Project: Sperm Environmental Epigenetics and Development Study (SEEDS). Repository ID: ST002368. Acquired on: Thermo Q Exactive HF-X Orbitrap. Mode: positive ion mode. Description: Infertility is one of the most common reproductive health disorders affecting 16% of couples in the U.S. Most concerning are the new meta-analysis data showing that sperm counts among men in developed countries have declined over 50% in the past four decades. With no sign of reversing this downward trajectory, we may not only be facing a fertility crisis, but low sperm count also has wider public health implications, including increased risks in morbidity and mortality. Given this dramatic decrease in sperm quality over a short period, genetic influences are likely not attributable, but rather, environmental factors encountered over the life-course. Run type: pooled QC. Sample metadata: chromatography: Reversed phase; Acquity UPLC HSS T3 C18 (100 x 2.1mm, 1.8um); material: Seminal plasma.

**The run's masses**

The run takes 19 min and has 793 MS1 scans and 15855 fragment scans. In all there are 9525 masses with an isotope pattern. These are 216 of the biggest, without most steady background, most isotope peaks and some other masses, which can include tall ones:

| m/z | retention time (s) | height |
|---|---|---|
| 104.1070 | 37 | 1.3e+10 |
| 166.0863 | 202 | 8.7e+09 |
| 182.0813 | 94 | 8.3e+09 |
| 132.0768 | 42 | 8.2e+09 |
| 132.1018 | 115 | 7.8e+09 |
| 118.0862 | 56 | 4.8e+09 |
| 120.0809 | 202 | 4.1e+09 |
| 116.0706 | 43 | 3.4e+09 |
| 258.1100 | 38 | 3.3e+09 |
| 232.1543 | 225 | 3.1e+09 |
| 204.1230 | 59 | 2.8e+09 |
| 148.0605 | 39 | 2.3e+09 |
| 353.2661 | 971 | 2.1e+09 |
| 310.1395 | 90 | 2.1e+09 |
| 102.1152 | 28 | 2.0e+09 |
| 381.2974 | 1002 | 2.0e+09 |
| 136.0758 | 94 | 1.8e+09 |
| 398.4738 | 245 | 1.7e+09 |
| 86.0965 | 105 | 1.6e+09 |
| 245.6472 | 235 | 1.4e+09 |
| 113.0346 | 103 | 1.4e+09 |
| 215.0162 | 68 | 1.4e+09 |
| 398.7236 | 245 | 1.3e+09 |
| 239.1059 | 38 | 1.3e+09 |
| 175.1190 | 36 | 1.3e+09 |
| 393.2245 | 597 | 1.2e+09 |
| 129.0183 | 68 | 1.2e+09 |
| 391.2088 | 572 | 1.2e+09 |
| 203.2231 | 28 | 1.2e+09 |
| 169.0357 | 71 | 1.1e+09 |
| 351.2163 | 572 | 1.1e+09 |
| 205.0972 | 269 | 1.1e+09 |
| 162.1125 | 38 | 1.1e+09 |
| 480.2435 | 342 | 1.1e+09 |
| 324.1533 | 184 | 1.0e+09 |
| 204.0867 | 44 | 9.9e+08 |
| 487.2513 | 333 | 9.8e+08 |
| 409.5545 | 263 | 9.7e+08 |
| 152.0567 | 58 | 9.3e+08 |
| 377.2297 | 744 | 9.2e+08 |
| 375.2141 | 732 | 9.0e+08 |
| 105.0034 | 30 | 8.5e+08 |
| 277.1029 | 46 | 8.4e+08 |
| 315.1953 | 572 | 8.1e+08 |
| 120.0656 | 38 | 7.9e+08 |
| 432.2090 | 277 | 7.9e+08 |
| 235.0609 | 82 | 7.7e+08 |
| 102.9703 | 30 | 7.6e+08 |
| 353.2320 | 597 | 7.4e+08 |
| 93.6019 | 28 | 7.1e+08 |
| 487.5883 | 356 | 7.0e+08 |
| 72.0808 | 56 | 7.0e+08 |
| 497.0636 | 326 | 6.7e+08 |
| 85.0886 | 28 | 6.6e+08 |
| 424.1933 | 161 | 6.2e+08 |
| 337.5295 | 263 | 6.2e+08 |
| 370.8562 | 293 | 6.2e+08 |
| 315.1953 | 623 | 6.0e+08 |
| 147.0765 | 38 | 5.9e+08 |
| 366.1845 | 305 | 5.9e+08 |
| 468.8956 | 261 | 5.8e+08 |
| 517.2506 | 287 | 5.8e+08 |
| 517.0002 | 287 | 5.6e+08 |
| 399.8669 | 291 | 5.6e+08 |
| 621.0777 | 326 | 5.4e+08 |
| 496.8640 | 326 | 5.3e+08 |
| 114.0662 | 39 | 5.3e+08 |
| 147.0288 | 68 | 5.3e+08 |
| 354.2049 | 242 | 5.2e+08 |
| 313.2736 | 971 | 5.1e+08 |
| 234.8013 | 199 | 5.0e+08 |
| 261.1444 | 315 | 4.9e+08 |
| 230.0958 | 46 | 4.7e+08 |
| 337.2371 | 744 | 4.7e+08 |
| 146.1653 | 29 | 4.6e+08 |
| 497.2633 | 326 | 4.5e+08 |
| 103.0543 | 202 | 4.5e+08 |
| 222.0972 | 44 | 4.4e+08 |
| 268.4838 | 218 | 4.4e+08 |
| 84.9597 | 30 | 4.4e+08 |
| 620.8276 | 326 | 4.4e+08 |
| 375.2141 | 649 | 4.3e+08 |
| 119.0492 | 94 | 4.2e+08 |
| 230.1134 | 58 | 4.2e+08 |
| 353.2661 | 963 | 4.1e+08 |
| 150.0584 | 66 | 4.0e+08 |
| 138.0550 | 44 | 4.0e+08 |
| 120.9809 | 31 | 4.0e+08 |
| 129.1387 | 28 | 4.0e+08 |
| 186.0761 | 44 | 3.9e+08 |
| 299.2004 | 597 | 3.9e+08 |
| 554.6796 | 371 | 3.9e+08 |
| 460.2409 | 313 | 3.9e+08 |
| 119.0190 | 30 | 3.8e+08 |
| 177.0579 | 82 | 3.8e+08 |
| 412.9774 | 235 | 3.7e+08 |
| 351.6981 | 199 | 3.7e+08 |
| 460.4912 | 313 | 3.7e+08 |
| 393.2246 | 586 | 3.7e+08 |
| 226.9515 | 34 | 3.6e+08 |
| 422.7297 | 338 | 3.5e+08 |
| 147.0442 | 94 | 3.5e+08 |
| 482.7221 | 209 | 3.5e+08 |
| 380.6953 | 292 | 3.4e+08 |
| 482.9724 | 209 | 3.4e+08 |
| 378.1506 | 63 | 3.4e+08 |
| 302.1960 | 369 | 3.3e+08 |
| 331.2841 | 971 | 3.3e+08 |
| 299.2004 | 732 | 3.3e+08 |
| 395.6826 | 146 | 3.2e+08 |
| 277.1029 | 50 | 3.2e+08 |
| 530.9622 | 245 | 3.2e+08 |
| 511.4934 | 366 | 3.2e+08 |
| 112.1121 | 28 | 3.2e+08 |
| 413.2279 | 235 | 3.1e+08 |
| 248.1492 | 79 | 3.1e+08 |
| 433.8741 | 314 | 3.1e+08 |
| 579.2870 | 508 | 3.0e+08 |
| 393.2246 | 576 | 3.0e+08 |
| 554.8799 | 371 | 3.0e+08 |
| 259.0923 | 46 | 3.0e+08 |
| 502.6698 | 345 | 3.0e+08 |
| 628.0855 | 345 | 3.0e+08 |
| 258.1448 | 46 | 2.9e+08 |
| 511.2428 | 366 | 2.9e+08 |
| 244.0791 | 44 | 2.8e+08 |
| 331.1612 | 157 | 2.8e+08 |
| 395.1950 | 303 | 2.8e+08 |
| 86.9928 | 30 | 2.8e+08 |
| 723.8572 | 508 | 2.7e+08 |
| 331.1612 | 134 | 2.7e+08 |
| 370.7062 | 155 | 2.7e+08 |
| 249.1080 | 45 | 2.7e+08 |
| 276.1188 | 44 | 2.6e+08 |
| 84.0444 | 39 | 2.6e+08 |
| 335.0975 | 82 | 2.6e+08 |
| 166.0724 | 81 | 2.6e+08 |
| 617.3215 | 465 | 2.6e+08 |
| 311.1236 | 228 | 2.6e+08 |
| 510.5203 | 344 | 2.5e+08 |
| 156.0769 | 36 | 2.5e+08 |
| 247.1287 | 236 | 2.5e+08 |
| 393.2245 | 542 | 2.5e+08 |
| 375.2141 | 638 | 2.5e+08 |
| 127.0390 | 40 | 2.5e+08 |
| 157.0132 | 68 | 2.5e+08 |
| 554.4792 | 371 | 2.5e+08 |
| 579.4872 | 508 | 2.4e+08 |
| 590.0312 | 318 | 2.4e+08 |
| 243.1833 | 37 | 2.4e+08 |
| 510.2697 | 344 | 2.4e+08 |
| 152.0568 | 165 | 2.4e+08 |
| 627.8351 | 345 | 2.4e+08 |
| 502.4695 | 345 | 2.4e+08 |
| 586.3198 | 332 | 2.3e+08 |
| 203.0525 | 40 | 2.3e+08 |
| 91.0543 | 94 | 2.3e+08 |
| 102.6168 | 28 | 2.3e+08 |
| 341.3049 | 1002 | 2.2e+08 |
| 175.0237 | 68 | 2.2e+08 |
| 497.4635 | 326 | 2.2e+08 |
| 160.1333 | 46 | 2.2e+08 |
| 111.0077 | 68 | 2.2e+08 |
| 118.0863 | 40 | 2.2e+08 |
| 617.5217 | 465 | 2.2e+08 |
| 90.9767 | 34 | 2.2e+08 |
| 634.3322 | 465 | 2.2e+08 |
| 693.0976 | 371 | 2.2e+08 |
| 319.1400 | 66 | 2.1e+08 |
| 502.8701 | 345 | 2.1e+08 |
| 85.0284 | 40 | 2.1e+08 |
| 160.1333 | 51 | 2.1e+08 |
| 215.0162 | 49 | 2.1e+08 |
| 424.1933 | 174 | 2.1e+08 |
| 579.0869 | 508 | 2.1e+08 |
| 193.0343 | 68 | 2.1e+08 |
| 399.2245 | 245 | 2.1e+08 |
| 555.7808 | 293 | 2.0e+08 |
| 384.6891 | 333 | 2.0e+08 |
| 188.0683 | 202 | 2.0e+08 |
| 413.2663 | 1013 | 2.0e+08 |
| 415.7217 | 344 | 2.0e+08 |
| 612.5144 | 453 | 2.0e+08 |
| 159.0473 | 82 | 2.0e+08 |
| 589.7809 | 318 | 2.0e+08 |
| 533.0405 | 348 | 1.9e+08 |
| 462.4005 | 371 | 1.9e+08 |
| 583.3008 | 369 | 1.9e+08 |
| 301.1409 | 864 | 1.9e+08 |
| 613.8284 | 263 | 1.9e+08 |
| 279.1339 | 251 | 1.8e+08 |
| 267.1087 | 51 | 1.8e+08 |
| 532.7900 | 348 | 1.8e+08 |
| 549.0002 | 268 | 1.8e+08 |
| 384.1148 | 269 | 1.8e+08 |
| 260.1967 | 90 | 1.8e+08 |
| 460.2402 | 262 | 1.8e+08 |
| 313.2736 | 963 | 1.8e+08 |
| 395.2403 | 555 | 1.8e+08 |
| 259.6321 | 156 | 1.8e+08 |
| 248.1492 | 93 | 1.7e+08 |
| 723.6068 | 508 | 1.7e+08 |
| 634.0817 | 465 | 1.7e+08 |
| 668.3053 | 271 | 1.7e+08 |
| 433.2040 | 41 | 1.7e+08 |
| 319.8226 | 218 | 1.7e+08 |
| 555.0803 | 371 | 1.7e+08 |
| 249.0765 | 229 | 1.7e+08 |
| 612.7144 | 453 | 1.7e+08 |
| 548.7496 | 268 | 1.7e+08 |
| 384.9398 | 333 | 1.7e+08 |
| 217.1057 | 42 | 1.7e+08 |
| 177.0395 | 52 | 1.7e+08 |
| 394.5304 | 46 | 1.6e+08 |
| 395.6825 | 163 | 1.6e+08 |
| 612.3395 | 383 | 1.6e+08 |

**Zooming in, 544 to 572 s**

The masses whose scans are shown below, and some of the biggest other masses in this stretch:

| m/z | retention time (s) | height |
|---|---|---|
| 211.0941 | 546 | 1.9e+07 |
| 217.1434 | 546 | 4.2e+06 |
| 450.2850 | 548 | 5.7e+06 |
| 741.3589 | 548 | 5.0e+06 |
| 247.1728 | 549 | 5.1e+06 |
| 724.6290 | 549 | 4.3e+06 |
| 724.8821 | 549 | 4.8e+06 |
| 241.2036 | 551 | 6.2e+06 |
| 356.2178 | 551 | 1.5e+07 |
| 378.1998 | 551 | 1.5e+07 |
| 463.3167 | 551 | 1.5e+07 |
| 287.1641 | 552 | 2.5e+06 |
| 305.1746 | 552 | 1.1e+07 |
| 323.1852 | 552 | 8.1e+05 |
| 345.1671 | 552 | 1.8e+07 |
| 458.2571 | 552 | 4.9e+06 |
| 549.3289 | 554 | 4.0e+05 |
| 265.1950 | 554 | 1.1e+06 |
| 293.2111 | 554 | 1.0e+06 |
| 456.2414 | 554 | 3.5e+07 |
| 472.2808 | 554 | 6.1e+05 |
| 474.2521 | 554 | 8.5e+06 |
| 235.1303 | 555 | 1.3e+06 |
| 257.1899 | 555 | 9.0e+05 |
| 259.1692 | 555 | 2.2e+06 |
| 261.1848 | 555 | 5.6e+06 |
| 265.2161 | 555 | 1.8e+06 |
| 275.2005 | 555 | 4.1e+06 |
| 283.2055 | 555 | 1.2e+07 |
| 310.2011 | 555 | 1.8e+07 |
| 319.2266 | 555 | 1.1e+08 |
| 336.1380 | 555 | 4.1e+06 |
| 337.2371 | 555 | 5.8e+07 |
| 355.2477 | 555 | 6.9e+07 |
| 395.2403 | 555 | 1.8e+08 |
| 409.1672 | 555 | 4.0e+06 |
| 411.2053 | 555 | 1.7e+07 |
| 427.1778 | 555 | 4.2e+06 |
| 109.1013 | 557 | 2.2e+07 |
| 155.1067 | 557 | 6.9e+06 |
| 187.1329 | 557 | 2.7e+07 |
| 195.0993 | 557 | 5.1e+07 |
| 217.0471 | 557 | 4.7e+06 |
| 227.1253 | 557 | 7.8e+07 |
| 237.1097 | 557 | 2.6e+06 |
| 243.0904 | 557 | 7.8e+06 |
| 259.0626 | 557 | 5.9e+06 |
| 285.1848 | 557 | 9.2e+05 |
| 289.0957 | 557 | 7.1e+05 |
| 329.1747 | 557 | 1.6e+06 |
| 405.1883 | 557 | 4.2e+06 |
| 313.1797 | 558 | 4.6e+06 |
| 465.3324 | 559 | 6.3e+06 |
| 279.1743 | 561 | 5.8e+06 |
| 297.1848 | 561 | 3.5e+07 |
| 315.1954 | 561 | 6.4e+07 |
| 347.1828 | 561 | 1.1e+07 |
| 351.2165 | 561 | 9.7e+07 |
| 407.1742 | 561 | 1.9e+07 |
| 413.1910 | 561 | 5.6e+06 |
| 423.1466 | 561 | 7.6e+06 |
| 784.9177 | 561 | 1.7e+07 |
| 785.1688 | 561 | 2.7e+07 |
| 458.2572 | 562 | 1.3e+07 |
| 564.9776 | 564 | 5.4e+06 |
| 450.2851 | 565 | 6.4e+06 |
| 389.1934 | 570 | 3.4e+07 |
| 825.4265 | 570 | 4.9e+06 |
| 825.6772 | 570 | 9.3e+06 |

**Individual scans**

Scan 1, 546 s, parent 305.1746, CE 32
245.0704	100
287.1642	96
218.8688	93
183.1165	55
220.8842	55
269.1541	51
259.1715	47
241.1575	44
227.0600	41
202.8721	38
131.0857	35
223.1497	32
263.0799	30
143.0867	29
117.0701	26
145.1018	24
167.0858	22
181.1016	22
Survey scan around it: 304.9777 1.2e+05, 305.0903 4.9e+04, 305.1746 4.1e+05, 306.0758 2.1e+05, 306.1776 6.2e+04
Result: Composition C18H25O4+; not identified further. A better scan would help confirm this.

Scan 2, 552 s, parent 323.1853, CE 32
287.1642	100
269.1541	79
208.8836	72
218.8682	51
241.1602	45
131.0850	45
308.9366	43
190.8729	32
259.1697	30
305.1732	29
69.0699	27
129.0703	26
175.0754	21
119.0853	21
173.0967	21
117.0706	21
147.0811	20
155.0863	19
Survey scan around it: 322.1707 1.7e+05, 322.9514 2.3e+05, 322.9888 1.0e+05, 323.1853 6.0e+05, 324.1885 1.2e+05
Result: Ion C18H27O5+, likely [M+H]+ of C18H26O5; structure open.
Fragment ions: 69.0699 C5H9+; 117.0706 C9H9+; 119.0853 C9H11+; 129.0703 C10H9+; 131.0850 C10H11+; 147.0811 C10H11O+; 155.0863 C12H11+; 173.0967 C12H13O+; 175.0754 C11H11O2+; 259.1697 C17H23O2+ (CH2O2 + H2O lost); 269.1541 C18H21O2+ (3 H2O lost); 287.1642 C18H23O3+ (2 H2O lost)

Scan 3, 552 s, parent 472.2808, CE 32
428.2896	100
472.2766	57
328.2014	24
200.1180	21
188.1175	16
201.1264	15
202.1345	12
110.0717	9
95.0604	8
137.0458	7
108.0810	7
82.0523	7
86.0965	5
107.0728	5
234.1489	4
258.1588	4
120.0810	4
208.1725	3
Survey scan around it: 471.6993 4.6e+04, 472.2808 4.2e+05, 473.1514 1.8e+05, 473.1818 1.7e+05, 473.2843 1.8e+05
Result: Formula candidates: C26H38N3O5+ 0.36. Small ions: 137.0458 C5H5N4O+, 110.0717 C5H8N3+, 108.0810 C7H10N+, 95.0604 C5H7N2+, 86.0965 C5H12N+.

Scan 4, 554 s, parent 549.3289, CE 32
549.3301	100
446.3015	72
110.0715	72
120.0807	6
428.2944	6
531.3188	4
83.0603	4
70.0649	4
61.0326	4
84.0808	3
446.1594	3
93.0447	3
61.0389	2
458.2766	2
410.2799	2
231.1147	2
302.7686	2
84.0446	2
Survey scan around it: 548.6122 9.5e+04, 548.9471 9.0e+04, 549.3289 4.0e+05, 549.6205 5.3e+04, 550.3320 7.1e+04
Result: Small ions: 120.0807 C8H10N+, 110.0715 C5H8N3+, 83.0603 C4H7N2+, 70.0649 C4H8N+.

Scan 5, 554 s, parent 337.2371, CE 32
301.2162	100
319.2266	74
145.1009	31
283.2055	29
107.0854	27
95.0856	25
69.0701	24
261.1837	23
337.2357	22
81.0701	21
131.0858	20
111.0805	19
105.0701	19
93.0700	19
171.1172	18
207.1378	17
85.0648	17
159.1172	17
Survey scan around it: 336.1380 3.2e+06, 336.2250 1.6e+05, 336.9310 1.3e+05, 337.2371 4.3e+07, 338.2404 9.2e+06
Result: Composition C20H33O4+; not identified further.
Fragment ions: 69.0701 C5H9+; 81.0701 C6H9+; 85.0648 C5H9O+; 93.0700 C7H9+; 95.0856 C7H11+; 105.0701 C8H9+; 107.0854 C8H11+; 111.0805 C7H11O+; 131.0858 C10H11+; 145.1009 C11H13+; 159.1172 C12H15+; 171.1172 C13H15+; 207.1378 C13H19O2+; 283.2055 C20H27O+ (3 H2O lost); 301.2162 C20H29O2+ (2 H2O lost); 319.2266 C20H31O3+ (H2O lost); 337.2357 C20H33O4+ precursor

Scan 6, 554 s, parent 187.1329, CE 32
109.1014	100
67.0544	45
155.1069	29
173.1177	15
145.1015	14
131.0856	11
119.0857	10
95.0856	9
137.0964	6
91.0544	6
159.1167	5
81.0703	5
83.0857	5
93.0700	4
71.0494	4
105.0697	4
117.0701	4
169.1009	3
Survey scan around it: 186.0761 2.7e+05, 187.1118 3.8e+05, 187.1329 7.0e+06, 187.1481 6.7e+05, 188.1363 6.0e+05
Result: Ion C10H19O3+, likely [M+H]+ of C10H18O3; structure open.
Structure candidates for C10H18O3 [M+H]+, most likely first: Methyl 9-oxononanoate, COC(=O)CCCCCCCC=O, p=0.31; not listed, p=0.69
Fragment ions: 67.0544 C5H7+; 81.0703 C6H9+; 83.0857 C6H11+; 91.0544 C7H7+; 95.0856 C7H11+ (C3H8O3 lost); 109.1014 C8H13+ (C2H6O3 lost); 119.0857 C9H11+; 137.0964 C9H13O+; 155.1069 C9H15O2+ (CH4O lost); 173.1177 C9H17O3+ (CH2 lost)

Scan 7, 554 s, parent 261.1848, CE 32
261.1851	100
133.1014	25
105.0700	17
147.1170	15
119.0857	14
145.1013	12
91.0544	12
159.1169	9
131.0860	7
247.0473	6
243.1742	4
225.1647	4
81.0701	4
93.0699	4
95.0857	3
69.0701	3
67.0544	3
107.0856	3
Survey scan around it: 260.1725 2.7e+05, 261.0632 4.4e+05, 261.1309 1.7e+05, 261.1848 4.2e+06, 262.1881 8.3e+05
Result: Composition C17H25O2+; not identified further.
Fragment ions: 67.0544 C5H7+; 69.0701 C5H9+; 81.0701 C6H9+; 91.0544 C7H7+; 93.0699 C7H9+; 95.0857 C7H11+; 105.0700 C8H9+; 107.0856 C8H11+; 119.0857 C9H11+; 131.0860 C10H11+; 133.1014 C10H13+; 145.1013 C11H13+; 147.1170 C11H15+; 159.1169 C12H15+; 225.1647 C17H21+ (2 H2O lost); 243.1742 C17H23O+ (H2O lost); 261.1851 C17H25O2+ precursor

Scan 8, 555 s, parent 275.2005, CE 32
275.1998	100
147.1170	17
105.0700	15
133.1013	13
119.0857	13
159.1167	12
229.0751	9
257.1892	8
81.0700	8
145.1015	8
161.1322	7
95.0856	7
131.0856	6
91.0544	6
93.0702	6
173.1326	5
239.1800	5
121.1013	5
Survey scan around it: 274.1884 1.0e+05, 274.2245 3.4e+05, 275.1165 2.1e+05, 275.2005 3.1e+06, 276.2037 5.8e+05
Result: Composition C18H27O2+; not identified further.
Fragment ions: 81.0700 C6H9+; 91.0544 C7H7+; 93.0702 C7H9+; 95.0856 C7H11+; 105.0700 C8H9+; 119.0857 C9H11+; 121.1013 C9H13+; 131.0856 C10H11+; 133.1013 C10H13+; 145.1015 C11H13+; 147.1170 C11H15+; 159.1167 C12H15+; 161.1322 C12H17+; 173.1326 C13H17+; 239.1800 C18H23+ (2 H2O lost); 275.1998 C18H27O2+ precursor

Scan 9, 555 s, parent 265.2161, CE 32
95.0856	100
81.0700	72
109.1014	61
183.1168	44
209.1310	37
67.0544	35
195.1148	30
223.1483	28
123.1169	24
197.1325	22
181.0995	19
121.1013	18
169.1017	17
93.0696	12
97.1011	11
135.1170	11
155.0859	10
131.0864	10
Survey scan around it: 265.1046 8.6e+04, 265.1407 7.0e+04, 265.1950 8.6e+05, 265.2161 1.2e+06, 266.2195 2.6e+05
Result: Composition C17H29O2+; not identified further.
Fragment ions: 67.0544 C5H7+; 81.0700 C6H9+; 93.0696 C7H9+; 95.0856 C7H11+; 97.1011 C7H13+; 109.1014 C8H13+; 121.1013 C9H13+; 123.1169 C9H15+; 131.0864 C10H11+; 135.1170 C10H15+

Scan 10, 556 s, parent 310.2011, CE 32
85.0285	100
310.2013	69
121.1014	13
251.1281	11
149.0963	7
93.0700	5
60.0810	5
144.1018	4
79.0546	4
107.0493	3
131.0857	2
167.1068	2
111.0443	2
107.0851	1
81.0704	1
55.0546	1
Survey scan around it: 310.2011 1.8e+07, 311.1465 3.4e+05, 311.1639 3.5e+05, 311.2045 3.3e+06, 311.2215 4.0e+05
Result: CAR 10:3, C17H27NO4, [M+H]+; acylcarnitine by its class-specific fragments.
Fragment ions: 60.0810 C3H10N+; 85.0285 C4H5O2+; 93.0700 C7H9+; 121.1014 C9H13+; 149.0963 C10H13O+; 251.1281 C14H19O4+ (C3H9N lost); 310.2013 C17H28NO4+ precursor

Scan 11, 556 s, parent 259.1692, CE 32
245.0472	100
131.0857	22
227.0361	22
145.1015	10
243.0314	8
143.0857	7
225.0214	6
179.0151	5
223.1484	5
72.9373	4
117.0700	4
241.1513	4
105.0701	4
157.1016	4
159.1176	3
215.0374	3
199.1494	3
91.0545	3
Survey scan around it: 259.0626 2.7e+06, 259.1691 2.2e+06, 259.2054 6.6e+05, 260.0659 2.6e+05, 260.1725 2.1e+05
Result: Composition C17H23O2+; not identified further. A better scan would help confirm this. Some main peaks are unassigned, so the spectrum may be mixed. The spectrum may be mixed.

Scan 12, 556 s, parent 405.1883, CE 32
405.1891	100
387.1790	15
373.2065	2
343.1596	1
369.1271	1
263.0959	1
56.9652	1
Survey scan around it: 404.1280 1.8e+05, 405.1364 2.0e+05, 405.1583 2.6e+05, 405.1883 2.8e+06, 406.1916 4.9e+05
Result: Ion C20H30NaO7+, likely [M+Na]+ of C20H30O7; structure open.
Fragment ions: 387.1790 C20H28NaO6+ (H2O lost); 405.1891 C20H30NaO7+ precursor

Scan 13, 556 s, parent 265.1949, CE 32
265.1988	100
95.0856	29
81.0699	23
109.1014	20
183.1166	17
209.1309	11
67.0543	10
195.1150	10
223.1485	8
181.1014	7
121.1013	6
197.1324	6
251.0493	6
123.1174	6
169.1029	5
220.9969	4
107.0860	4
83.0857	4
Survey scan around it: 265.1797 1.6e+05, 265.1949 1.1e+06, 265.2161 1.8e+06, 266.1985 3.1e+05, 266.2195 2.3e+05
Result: Formula candidates: C20H25+ 0.80. Under C20H25+: peaks explained: 223.1485 C17H19+, 197.1324 C15H17+, 183.1166 C14H15+, 181.1014 C14H13+, 123.1174 C9H15+, 121.1013 C9H13+, 109.1014 C8H13+, 107.0860 C8H11+, 95.0856 C7H11+, 83.0857 C6H11+, 81.0699 C6H9+, 67.0543 C5H7+. The spectrum may be mixed.

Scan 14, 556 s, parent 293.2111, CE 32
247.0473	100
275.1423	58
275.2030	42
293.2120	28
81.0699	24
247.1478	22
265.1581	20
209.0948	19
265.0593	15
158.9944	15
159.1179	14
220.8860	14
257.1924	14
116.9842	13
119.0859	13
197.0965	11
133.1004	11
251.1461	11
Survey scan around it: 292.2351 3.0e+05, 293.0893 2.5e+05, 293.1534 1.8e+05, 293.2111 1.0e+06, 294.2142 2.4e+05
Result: Composition C18H29O3+; not identified further. A better scan would help confirm this.

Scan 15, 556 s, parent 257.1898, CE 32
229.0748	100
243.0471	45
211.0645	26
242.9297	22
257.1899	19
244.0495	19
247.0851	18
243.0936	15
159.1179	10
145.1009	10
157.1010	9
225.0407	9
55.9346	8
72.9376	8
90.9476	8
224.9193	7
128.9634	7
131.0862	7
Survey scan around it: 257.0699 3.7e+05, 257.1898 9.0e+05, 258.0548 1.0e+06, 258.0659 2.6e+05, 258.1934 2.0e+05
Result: Ion formula probably C18H25O+. Some main peaks are unassigned, so the spectrum may be mixed. The spectrum may be mixed.

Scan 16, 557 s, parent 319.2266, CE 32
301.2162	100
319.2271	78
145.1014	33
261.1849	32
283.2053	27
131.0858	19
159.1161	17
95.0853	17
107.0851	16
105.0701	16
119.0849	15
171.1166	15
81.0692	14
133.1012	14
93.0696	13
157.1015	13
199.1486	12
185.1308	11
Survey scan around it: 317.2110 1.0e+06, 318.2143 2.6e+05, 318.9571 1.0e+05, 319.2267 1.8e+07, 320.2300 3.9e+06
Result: Comes out with scan 5, whose fragments include this mass, so it may be a piece formed before the scan. Without that clue: Composition C20H31O3+; not identified further.
Fragment ions: 81.0692 C6H9+; 93.0696 C7H9+; 95.0853 C7H11+; 105.0701 C8H9+; 107.0851 C8H11+; 119.0849 C9H11+; 131.0858 C10H11+; 133.1012 C10H13+; 145.1014 C11H13+; 157.1015 C12H13+; 159.1161 C12H15+; 171.1166 C13H15+; 199.1486 C15H19+; 261.1849 C17H25O2+ (C3H6O lost); 283.2053 C20H27O+ (2 H2O lost); 301.2162 C20H29O2+ (H2O lost); 319.2271 C20H31O3+ precursor

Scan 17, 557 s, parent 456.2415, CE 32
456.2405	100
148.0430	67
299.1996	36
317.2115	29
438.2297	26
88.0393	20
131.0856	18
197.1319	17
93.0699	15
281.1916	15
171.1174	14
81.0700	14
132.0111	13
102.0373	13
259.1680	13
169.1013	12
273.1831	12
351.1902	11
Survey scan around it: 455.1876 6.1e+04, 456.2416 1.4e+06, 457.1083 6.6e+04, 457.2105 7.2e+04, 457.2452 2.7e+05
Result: Composition C23H38NO6S+; not identified further.
Fragment ions: 81.0700 C6H9+; 88.0393 C3H6NO2+; 93.0699 C7H9+; 102.0373 C4H8NS+; 131.0856 C10H11+; 132.0111 C4H6NO2S+; 148.0430 C5H10NO2S+; 169.1013 C13H13+; 171.1174 C13H15+; 197.1319 C15H17+; 317.2115 C20H29O3+; 438.2297 C23H36NO5S+ (H2O lost); 456.2405 C23H38NO6S+ precursor

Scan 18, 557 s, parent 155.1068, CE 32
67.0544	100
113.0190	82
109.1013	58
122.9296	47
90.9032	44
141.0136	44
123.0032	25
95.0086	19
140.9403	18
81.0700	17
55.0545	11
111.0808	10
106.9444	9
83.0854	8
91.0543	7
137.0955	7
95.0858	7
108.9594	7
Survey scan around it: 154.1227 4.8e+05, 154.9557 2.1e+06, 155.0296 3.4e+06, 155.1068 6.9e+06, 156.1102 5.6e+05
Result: Elutes with scan 6, whose fragments include this mass, so it may be a piece broken off in the ion source. From this scan alone: Ion C9H15O2+, likely [M+H]+ of C9H14O2; structure open. Some main peaks are unassigned, so the spectrum may be mixed. The spectrum may be mixed.

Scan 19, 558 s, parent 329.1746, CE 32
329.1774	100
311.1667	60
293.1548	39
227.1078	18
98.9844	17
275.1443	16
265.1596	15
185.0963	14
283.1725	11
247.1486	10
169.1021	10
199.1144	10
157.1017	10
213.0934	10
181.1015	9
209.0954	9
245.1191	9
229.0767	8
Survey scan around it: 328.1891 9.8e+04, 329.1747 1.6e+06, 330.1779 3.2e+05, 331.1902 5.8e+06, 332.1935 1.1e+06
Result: Mass differences fit 2 H2O to 293.1548, 3 H2O to 275.1443, CH2O2 + H2O to 265.1596. Small ions: 157.1017 C12H13+.

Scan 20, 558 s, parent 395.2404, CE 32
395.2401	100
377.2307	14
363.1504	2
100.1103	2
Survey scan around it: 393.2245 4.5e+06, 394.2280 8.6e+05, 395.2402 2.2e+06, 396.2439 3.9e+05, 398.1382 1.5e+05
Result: Composition C20H36NaO6+; not identified further.
Fragment ions: 377.2307 C20H34NaO5+ (H2O lost); 395.2401 C20H36NaO6+ precursor

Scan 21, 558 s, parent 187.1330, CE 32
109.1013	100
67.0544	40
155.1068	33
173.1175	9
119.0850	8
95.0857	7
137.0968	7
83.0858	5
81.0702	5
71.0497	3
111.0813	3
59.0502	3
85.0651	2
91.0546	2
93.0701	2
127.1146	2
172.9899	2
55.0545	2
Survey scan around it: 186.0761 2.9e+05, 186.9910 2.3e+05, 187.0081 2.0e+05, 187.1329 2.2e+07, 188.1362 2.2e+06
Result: Ion C10H19O3+, likely [M+H]+ of C10H18O3; structure open.
Structure candidates for C10H18O3 [M+H]+, most likely first: Methyl 9-oxononanoate, COC(=O)CCCCCCCC=O, p=0.31; not listed, p=0.69
Fragment ions: 67.0544 C5H7+; 81.0702 C6H9+; 83.0858 C6H11+; 95.0857 C7H11+ (C3H8O3 lost); 109.1013 C8H13+ (C2H6O3 lost); 119.0850 C9H11+; 137.0968 C9H13O+; 155.1068 C9H15O2+ (CH4O lost); 173.1175 C9H17O3+ (CH2 lost)

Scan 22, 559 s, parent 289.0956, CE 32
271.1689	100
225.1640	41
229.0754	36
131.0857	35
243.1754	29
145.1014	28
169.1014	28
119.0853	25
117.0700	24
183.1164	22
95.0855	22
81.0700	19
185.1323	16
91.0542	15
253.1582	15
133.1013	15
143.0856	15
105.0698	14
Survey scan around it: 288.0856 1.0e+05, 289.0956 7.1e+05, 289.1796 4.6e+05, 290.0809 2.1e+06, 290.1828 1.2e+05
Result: Mass differences fit C2H4O2 to 229.0754. Small ions: 169.1014 C13H13+, 143.0856 C11H11+, 133.1013 C10H13+, 131.0857 C10H11+, 119.0853 C9H11+, 117.0700 C9H9+, 105.0698 C8H9+, 95.0855 C7H11+, 91.0542 C7H7+, 81.0700 C6H9+.

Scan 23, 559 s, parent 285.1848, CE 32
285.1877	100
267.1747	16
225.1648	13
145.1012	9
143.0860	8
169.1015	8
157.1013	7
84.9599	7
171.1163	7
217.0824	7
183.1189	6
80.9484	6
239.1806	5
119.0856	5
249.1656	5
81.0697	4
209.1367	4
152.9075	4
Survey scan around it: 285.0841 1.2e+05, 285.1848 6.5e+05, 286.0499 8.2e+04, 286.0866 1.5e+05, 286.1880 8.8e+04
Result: Mass differences fit H2O to 267.1747, CH2O2 to 239.1806, C2H4O2 to 225.1648. Small ions: 169.1015 C13H13+, 157.1013 C12H13+, 145.1012 C11H13+, 143.0860 C11H11+, 119.0856 C9H11+, 81.0697 C6H9+.

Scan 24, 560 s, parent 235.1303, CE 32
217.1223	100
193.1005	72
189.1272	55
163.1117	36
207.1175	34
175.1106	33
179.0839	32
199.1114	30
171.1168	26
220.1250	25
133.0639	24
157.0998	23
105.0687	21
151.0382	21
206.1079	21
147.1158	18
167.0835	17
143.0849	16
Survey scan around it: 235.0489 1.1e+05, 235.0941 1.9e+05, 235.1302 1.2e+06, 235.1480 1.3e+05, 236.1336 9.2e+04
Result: Small ions: 163.1117 C11H15O+.

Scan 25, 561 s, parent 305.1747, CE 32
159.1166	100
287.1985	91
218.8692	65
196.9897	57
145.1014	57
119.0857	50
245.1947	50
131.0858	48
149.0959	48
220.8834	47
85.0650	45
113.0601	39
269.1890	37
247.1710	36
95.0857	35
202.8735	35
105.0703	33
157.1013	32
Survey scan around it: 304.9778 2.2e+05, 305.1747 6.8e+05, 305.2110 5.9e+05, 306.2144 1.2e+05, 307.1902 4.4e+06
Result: Appears at about the same time as scan 2, and together they fit one molecule, C18H26O5, as [M+H]+ there and [M+H-H2O]+ here. That would make the ion C18H25O4+.
Fragment ions: 85.0650 C5H9O+; 95.0857 C7H11+; 105.0703 C8H9+; 113.0601 C6H9O2+; 119.0857 C9H11+; 131.0858 C10H11+; 145.1014 C11H13+; 149.0959 C10H13O+; 157.1013 C12H13+; 159.1166 C12H15+

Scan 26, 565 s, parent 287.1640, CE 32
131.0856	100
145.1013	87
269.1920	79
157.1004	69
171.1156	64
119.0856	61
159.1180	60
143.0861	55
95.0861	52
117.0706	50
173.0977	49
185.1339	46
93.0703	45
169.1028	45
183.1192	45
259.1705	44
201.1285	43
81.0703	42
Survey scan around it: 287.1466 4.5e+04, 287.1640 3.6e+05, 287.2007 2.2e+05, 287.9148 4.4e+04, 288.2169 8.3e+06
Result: This mass peaks at the same time as that of scan 2, and the two masses fit one molecule, C18H26O5, as [M+H]+ there and [M+H-2H2O]+ here. That would make the ion C18H23O3+.
Fragment ions: 81.0703 C6H9+; 93.0703 C7H9+; 95.0861 C7H11+; 117.0706 C9H9+; 119.0856 C9H11+; 131.0856 C10H11+; 143.0861 C11H11+; 145.1013 C11H13+; 157.1004 C12H13+; 201.1285 C14H17O+ (C4H6O2 lost)

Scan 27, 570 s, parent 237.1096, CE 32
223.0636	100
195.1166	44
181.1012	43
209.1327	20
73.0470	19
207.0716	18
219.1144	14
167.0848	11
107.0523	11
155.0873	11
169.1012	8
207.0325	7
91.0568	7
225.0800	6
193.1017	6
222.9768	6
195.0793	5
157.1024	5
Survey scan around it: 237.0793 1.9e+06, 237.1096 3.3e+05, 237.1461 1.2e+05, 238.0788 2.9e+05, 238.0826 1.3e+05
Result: Reads as siloxane background ion. A better scan would help confirm this. The spectrum may be mixed.

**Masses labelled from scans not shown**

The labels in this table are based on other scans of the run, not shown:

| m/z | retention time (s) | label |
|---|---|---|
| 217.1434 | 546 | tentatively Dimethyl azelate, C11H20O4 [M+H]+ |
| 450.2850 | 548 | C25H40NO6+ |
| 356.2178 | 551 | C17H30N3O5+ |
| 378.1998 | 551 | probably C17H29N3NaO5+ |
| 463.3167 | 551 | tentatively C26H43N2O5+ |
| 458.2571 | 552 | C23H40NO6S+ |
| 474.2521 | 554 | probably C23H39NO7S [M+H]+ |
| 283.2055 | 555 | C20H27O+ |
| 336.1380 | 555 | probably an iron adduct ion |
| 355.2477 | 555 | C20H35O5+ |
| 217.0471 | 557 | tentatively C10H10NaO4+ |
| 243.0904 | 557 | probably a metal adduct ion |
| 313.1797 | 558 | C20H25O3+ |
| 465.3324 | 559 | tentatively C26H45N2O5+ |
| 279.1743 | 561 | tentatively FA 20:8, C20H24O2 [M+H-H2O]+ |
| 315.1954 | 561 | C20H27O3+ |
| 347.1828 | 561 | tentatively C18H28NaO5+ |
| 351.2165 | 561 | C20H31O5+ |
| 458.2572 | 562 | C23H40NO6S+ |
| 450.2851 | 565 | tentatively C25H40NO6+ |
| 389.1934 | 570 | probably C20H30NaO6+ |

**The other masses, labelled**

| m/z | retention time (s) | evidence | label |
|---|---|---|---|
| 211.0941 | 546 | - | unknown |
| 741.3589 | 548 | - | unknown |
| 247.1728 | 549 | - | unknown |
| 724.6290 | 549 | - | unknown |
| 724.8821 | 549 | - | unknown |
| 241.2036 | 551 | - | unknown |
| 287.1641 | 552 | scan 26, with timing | probably [M+H-2H2O]+ of the molecule that gives 323.1852 (C18H26O5) |
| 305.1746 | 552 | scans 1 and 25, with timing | probably [M+H-H2O]+ of the molecule that gives 323.1852 (C18H26O5) |
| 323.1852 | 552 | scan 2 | probably C18H26O5 [M+H]+ |
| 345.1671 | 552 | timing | probably [M+Na]+ of the molecule that gives 323.1852 (C18H26O5) |
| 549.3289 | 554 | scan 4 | unknown |
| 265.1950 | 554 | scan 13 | unknown |
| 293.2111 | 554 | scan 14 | probably C18H29O3+ |
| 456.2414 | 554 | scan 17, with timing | probably [M+H-H2O]+ of the molecule that gives 474.2521 (C23H39NO7S) |
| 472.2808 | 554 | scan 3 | unknown |
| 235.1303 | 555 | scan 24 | unknown |
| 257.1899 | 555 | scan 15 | tentatively C18H25O+ (the spectrum may be mixed) |
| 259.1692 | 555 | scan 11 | probably C17H23O2+ (the spectrum may be mixed) |
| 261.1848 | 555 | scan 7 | C17H25O2+ |
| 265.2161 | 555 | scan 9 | C17H29O2+ |
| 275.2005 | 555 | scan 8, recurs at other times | C18H27O2+ (perhaps background, or a peak's tail) |
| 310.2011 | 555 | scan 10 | CAR 10:3, C17H27NO4 [M+H]+ |
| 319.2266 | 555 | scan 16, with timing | probably [M+H-2H2O]+ of the molecule that gives 355.2477 (C20H34O5) |
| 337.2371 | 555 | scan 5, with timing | probably [M+H-H2O]+ of the molecule that gives 355.2477 (C20H34O5) |
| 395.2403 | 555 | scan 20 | C20H36NaO6+ |
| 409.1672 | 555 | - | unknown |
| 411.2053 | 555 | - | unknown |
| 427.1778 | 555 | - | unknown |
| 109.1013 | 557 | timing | probably an in-source fragment of the molecule that gives 187.1329 (C10H18O3) |
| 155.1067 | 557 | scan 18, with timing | C9H15O2+, probably an in-source fragment of the molecule that gives 187.1329 (C10H18O3) |
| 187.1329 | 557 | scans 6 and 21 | probably C10H18O3 [M+H]+ |
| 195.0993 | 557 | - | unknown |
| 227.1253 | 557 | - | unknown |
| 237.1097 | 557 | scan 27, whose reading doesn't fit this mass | unknown |
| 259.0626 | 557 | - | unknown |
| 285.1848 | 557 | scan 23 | unknown |
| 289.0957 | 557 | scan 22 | unknown |
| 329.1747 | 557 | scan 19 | unknown |
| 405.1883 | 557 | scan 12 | probably C20H30O7 [M+Na]+ |
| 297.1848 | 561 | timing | probably [M+H]+ of the molecule that gives 279.1743 (tentatively FA 20:8) |
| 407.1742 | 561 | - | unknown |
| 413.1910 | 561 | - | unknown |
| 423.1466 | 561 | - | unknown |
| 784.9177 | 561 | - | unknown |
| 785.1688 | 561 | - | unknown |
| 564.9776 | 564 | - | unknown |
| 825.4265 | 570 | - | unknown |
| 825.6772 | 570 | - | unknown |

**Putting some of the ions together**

- At 552 s, 4 masses probably come from one molecule, C18H26O5: 323.1852 [M+H]+, 345.1671 [M+Na]+, 305.1746 [M+H-H2O]+ and 287.1641 [M+H-2H2O]+.
- At 554 s, 2 masses probably come from one molecule, C23H39NO7S: 474.2521 [M+H]+ and 456.2414 [M+H-H2O]+.
- At 555 s, 3 masses probably come from one molecule, C20H34O5: 355.2477 [M+H]+, 337.2371 [M+H-H2O]+ and 319.2266 [M+H-2H2O]+.
- At 557 s, 3 masses probably come from one molecule, C10H18O3: 187.1329 [M+H]+, 109.1013 fragment and 155.1067 fragment.
- At 561 s, 2 masses probably come from one molecule, tentatively FA 20:8 (C20H24O2): 279.1743 [M+H-H2O]+ and 297.1848 [M+H]+.